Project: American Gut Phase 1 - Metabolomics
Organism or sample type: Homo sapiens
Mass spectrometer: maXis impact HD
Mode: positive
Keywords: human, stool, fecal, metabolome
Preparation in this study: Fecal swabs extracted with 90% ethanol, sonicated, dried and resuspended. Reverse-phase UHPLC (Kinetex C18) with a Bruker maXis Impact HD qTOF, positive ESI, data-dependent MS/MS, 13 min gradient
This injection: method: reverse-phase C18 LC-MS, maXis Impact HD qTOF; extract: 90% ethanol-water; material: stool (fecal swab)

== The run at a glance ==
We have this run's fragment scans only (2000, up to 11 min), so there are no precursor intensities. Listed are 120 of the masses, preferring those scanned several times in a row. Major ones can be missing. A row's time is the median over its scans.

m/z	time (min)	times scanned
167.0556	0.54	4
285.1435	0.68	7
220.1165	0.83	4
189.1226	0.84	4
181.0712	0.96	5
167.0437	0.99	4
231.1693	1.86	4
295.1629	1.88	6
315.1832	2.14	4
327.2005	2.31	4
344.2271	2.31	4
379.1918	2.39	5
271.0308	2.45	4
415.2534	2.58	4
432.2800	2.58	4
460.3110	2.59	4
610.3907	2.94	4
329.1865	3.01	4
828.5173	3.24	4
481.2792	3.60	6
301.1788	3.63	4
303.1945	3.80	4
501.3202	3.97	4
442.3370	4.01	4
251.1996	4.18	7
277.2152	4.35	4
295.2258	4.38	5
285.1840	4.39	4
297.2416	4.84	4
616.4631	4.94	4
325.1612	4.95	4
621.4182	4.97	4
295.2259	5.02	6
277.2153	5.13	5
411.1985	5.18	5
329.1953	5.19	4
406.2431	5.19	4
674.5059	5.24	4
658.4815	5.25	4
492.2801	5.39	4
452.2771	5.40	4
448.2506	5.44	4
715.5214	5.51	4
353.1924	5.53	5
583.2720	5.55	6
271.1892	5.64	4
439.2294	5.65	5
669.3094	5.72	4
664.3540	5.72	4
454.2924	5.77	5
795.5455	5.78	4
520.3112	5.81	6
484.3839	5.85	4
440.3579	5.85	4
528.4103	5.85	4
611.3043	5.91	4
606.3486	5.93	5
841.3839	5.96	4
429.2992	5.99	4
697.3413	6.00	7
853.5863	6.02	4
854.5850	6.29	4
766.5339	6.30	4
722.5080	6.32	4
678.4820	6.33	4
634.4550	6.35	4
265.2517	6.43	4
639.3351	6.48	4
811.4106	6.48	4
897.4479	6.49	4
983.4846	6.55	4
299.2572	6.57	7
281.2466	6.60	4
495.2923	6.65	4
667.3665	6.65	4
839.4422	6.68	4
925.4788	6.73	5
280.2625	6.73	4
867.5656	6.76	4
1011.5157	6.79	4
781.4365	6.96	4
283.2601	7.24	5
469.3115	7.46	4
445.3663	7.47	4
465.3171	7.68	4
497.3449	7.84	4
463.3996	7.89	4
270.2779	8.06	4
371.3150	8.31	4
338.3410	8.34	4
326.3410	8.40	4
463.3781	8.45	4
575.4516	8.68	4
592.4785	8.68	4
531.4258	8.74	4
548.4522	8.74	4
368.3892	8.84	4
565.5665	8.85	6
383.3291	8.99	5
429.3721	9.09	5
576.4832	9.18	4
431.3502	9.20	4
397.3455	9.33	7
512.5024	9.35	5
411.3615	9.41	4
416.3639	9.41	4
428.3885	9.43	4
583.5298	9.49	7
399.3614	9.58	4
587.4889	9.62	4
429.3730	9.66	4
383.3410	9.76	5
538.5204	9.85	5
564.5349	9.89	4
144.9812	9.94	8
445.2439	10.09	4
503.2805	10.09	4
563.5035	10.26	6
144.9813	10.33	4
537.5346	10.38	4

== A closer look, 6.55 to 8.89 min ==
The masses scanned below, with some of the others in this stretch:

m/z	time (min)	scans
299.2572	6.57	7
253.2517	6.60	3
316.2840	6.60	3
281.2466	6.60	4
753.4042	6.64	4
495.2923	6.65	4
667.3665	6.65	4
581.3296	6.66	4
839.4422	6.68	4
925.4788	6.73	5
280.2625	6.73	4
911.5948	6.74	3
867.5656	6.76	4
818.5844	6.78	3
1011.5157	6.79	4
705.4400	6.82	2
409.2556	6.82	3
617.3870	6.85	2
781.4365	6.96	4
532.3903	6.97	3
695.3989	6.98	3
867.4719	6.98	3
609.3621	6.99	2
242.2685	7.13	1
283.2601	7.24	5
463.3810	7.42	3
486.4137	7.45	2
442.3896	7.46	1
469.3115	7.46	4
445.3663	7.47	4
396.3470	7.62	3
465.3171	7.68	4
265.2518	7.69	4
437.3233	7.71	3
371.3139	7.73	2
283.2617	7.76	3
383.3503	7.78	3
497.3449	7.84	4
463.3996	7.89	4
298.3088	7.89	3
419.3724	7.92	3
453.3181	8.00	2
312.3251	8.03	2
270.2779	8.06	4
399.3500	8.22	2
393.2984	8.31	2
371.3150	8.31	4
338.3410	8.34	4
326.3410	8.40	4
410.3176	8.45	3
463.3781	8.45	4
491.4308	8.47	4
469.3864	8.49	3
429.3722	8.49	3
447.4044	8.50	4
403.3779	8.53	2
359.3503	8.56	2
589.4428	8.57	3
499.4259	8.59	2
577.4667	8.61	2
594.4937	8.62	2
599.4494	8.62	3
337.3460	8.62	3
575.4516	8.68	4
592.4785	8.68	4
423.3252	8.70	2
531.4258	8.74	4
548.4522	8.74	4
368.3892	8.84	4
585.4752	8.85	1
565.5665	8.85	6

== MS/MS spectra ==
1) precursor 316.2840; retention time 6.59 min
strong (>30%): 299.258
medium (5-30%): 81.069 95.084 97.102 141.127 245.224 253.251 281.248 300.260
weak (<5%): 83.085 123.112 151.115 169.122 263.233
Tentative composition C18H38NO3+. Another ion of the same compound would help confirm this.

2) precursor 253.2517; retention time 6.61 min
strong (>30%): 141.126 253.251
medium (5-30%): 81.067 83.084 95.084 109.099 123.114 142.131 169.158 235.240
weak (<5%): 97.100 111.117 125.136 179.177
Ion C17H33O+, likely [M+H]+ of C17H32O; structure open. A better scan would help confirm this. Estimated probability 0.83.
Fragment ions:
83.084 C6H11+
95.084 C7H11+
97.100 C7H13+
109.099 C8H13+
111.117 C8H15+
141.126 C9H17O+
235.240 C17H31+
253.251 precursor
Candidates for C17H32O [M+H]+, with the chance of each:
heptadec-16-en-7-one, C=CCCCCCCCCC(=O)CCCCCC, p=0.13
Siphonarienone, CCCC(C)CC(C)CC(C)C=C(C)C(=O)CC, p=0.11
heptadec-6-en-2-one, CCCCCCCCCCC=CCCCC(C)=O, p=0.04
1,16-Heptadecadien-3-one, C=CCCCCCCCCCCCCC(=O)CC, p=0.04
something else, p=0.68

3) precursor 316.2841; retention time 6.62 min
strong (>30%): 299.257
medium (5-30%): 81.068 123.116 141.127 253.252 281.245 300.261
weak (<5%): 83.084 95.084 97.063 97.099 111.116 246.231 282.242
Tentative composition C18H38NO3+. Another ion of the same compound would help confirm this.

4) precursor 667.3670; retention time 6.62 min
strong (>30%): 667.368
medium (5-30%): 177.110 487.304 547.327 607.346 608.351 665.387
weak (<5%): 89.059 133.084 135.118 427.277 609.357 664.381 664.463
Losses from the precursor: C6H12O6 to 487.304. Fragments with one fitting formula: 89.059 C4H9O2+. Commonly read as 89.059 (polyethylene glycol unit), though other structures fit.

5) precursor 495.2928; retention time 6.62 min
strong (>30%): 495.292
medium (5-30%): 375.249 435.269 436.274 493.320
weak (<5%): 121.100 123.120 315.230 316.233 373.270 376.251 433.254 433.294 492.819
Losses from the precursor: C2H4O2 to 435.269. Fragments with one fitting formula: 121.100 C9H13+.

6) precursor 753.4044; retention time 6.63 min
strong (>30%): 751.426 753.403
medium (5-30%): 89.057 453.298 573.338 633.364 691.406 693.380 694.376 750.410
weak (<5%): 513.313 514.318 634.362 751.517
Losses from the precursor: C2H4O2 to 693.380, C6H12O6 to 573.338.

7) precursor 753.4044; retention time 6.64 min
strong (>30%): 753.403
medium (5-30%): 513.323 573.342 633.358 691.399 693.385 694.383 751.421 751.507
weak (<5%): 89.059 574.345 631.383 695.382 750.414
Fragments with one fitting formula: 89.059 C4H9O2+. Commonly read as 89.059 (polyethylene glycol unit), though other structures fit.

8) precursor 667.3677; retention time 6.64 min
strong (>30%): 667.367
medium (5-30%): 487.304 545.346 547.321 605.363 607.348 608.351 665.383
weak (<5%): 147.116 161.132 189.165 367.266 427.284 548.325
Losses from the precursor: C6H12O6 to 487.304. Fragments with one fitting formula: 147.116 C11H15+.

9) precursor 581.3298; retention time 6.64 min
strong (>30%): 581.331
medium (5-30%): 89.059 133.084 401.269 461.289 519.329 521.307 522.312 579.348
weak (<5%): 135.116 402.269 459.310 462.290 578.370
Losses from the precursor: C2H4O2 to 521.307. Fragments with one fitting formula: 135.116 C10H15+, 89.059 C4H9O2+. Commonly read as 89.059 (polyethylene glycol unit), though other structures fit.

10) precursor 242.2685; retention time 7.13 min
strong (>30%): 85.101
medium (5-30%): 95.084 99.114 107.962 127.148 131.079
No confident match or formula.

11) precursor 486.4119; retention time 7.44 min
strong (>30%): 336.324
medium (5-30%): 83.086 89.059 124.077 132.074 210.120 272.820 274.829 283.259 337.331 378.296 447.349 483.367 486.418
Fragments with one fitting formula: 89.059 C4H9O2+. Ranked ion formulas (unconfirmed): C28H56NO5+, score 0.13.

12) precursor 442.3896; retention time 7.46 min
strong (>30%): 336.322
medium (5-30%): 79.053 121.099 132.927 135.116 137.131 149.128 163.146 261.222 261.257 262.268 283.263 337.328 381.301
Fragments with one fitting formula: 137.131 C10H17+, 135.116 C10H15+. Ranked ion formulas (unconfirmed): C26H52NO4+, score 0.14.

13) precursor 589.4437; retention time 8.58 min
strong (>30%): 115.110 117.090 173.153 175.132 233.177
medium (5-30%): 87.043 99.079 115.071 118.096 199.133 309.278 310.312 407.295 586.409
Tentative composition C36H61O6+. A better scan would help confirm this. Estimated probability 0.85.
Fragment ions:
87.043 C4H7O2+
99.079 C6H11O+
115.110 C7H15O+
117.090 C6H13O2+
173.153 C10H21O2+
175.132 C9H19O3+
309.278 C20H37O2+

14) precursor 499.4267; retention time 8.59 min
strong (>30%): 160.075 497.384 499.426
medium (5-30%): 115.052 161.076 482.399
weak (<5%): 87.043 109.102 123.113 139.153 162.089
[M+H]+ of C32H54N2O2; a weak lead is N-behenoyl-5-hydroxytryptamide, CCCCCCCCCCCCCCCCCCCCCC(=O)NCCc1c[nH]c2ccc(O)cc12 or something close to it. A better scan would help confirm this. Estimated probability 0.68.
Fragment ions:
87.043 C4H7O2+
115.052 C9H7+
160.075 C10H10NO+
499.426 precursor
Candidates for C32H54N2O2 [M+H]+, with the chance of each:
N-behenoyl-5-hydroxytryptamide, CCCCCCCCCCCCCCCCCCCCCC(=O)NCCc1c[nH]c2ccc(O)cc12, p=0.46
something else, p=0.54

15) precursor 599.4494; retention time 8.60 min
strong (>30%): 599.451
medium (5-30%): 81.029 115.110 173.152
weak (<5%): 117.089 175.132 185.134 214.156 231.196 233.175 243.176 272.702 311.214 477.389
Fragments with one fitting formula: 173.152 C10H21O2+.

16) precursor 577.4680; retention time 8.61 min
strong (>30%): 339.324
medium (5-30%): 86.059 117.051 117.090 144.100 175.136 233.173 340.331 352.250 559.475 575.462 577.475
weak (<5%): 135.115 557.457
Tentative composition C32H65O8+. A better scan would help confirm this. Estimated probability 0.68.
Fragment ions:
117.090 C6H13O2+
135.115 C10H15+
233.173 C12H25O4+
339.324 C22H43O2+
Candidates for C32H64O8 [M+H]+, with the chance of each:
CCCCCCCCCCCCCCCCCC(=O)OCCCCOCCOCCOCCOCCOCCO, p=0.12
CCCCCCCCC=CCCCCCCCCOCCOCCOCCOCCOCCOCCOCCO, p=0.04
something else, p=0.84

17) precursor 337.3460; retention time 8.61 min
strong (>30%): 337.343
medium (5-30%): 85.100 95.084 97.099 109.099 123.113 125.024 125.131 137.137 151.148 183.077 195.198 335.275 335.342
Tentative composition C23H45O+. A better scan would help confirm this.

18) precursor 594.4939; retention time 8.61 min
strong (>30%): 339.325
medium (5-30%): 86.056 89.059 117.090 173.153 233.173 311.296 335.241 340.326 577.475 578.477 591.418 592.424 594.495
Fragments with one fitting formula: 117.090 C6H13O2+, 89.059 C4H9O2+.

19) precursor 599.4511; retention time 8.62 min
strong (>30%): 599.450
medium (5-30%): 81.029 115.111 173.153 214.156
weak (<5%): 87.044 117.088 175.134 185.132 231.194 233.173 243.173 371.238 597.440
Fragments with one fitting formula: 173.153 C10H21O2+, 87.044 C4H7O2+.

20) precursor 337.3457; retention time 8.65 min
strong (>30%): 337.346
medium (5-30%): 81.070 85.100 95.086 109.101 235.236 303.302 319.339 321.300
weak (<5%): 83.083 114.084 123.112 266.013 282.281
No confident match or formula.

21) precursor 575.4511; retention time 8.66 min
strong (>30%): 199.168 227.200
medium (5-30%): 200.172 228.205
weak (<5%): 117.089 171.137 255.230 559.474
[M+H]+ of C32H62O8; probably CCCCCCCCCCCC(=O)OCCOCCOCCOCCOCCOC(=O)CCCCCCCCC or a near isomer. Estimated probability 0.71. Class: Glycerolipids.
Fragment ions:
117.089 C6H13O2+
199.168 C12H23O2+
227.200 C14H27O2+
255.230 C16H31O2+

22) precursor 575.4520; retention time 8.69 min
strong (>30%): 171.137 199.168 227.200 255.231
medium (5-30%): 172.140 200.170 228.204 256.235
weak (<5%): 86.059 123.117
Tentative composition C32H63O8+. Estimated probability 0.64.
Fragment ions:
171.137 C10H19O2+
199.168 C12H23O2+
227.200 C14H27O2+
255.231 C16H31O2+
Candidates for C32H62O8 [M+H]+, with the chance of each:
CCCCCCCCCCCCCC(=O)OCCOCCOCCOCCOCCOC(=O)CCCCCCC (in silico), p=0.16
something else, p=0.84

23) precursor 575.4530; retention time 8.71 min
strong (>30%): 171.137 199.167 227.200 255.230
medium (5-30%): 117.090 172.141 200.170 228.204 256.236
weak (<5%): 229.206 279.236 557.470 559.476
Tentative composition C32H63O8+. A better scan would help confirm this. Estimated probability 0.81.
Fragment ions:
117.090 C6H13O2+
171.137 C10H19O2+
199.167 C12H23O2+
255.230 C16H31O2+

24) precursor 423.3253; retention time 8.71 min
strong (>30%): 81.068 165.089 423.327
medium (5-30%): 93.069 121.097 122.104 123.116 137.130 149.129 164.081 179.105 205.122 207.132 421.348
Tentative composition C29H43O2+.

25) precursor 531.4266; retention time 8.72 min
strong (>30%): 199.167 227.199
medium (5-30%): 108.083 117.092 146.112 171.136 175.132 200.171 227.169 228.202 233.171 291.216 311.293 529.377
Tentative composition C30H59O7+. A better scan would help confirm this. Estimated probability 0.82.
Fragment ions:
171.136 C10H19O2+
175.132 C9H19O3+
199.167 C12H23O2+
227.199 C14H27O2+
311.293 C20H39O2+

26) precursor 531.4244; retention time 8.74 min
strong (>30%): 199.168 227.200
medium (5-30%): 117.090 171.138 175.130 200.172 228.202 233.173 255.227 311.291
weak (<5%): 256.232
Tentative composition C30H59O7+. A better scan would help confirm this.

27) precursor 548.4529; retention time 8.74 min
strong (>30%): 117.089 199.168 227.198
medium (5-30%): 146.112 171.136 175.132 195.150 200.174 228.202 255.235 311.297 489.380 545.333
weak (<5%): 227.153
Tentative composition C30H62NO7+. A better scan would help confirm this. Estimated probability 0.89.
Fragment ions:
171.136 C10H19O2+
175.132 C9H19O3+
199.168 C12H23O2+
227.198 C14H27O2+

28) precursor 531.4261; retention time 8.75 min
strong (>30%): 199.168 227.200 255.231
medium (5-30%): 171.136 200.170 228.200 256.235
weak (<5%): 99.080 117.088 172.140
Composition C30H59O7+; not identified further. A better scan would help confirm this.

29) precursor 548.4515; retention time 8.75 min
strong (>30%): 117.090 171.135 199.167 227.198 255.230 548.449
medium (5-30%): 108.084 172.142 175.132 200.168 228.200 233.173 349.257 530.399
Composition C30H62NO7+; not identified further. A better scan would help confirm this. Estimated probability 0.91.
Fragment ions:
117.090 C6H13O2+
175.132 C9H19O3+
199.167 C12H23O2+
227.198 C14H27O2+
233.173 C12H25O4+
255.230 C16H31O2+
349.257 C18H37O6+
548.449 precursor

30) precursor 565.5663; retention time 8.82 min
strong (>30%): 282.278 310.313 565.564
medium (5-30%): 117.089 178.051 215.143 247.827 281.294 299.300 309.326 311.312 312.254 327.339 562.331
Tentative composition C36H73N2O2+. A better scan would help confirm this.

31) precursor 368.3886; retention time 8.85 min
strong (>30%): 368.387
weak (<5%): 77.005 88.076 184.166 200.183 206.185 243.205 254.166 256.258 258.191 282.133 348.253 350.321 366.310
Tentative composition C24H50NO+. A better scan would help confirm this.

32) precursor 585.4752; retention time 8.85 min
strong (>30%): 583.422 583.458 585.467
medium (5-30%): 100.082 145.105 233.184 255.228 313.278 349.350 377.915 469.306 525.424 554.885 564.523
Not annotated.

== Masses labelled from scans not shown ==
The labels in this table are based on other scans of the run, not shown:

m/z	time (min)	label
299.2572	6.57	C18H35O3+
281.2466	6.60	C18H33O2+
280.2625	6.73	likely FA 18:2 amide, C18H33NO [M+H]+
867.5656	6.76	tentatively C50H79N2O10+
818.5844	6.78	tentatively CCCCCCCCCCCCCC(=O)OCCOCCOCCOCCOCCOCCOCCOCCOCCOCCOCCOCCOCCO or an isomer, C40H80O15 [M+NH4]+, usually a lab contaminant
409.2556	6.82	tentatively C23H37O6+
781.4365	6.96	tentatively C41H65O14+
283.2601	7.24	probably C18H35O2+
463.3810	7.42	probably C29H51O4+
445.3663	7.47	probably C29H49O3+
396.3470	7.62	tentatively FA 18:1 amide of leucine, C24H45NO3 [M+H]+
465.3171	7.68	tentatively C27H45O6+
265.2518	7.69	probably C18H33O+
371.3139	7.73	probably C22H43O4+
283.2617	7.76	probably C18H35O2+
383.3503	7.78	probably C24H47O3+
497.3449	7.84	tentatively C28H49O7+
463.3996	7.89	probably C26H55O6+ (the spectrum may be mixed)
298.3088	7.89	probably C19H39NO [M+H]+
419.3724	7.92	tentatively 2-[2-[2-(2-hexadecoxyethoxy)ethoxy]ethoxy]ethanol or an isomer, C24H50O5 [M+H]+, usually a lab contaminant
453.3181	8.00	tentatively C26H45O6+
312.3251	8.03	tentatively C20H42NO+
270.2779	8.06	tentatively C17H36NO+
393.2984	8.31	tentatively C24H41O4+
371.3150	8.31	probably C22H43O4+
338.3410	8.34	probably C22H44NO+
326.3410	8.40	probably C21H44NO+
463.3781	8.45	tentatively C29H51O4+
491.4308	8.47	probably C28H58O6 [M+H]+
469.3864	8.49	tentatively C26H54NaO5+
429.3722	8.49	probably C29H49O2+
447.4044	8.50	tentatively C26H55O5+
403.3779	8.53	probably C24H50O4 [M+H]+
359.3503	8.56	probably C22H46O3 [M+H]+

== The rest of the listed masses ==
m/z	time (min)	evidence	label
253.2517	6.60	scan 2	probably C17H32O [M+H]+
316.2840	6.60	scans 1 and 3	tentatively C18H38NO3+
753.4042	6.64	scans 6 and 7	unknown
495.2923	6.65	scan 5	unknown
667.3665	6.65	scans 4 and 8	unknown
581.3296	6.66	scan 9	unknown
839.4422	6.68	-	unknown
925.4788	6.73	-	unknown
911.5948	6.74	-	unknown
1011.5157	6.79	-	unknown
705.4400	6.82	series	likely a PEG-type polymer or detergent, one of a series 44.026 Da apart in neutral mass
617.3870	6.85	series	likely a PEG-type polymer or detergent, one of a series 44.026 Da apart in neutral mass
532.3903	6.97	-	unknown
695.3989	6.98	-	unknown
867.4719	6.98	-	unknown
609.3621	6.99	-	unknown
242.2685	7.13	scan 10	unknown
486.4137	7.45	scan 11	unknown
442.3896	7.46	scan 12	unknown
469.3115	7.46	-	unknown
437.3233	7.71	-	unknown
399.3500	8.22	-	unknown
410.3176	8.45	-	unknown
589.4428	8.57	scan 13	tentatively C36H61O6+
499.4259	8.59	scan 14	tentatively N-behenoyl-5-hydroxytryptamide or an isomer, C32H54N2O2 [M+H]+
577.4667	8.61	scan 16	tentatively C32H65O8+
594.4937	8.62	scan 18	unknown
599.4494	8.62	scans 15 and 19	unknown
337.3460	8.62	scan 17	tentatively C23H45O+
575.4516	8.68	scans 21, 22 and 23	likely CCCCCCCCCCCC(=O)OCCOCCOCCOCCOCCOC(=O)CCCCCCCCC or an isomer, C32H62O8 [M+H]+, usually a lab contaminant
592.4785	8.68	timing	probably [M+NH4]+ of the molecule that gives 575.4516 (C32H62O8), usually a lab contaminant
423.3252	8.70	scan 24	tentatively C29H43O2+
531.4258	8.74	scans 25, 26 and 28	tentatively C30H59O7+
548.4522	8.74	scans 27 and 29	tentatively C30H62NO7+
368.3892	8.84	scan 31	tentatively C24H50NO+
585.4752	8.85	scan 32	unknown
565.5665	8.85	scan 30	tentatively C36H73N2O2+

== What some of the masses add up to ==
- At 8.68 min, 2 masses probably come from one molecule, likely CCCCCCCCCCCC(=O)OCCOCCOCCOCCOCCOC(=O)CCCCCCCCC or an isomer (C32H62O8), usually a lab contaminant: 575.4516 [M+H]+ and 592.4785 [M+NH4]+.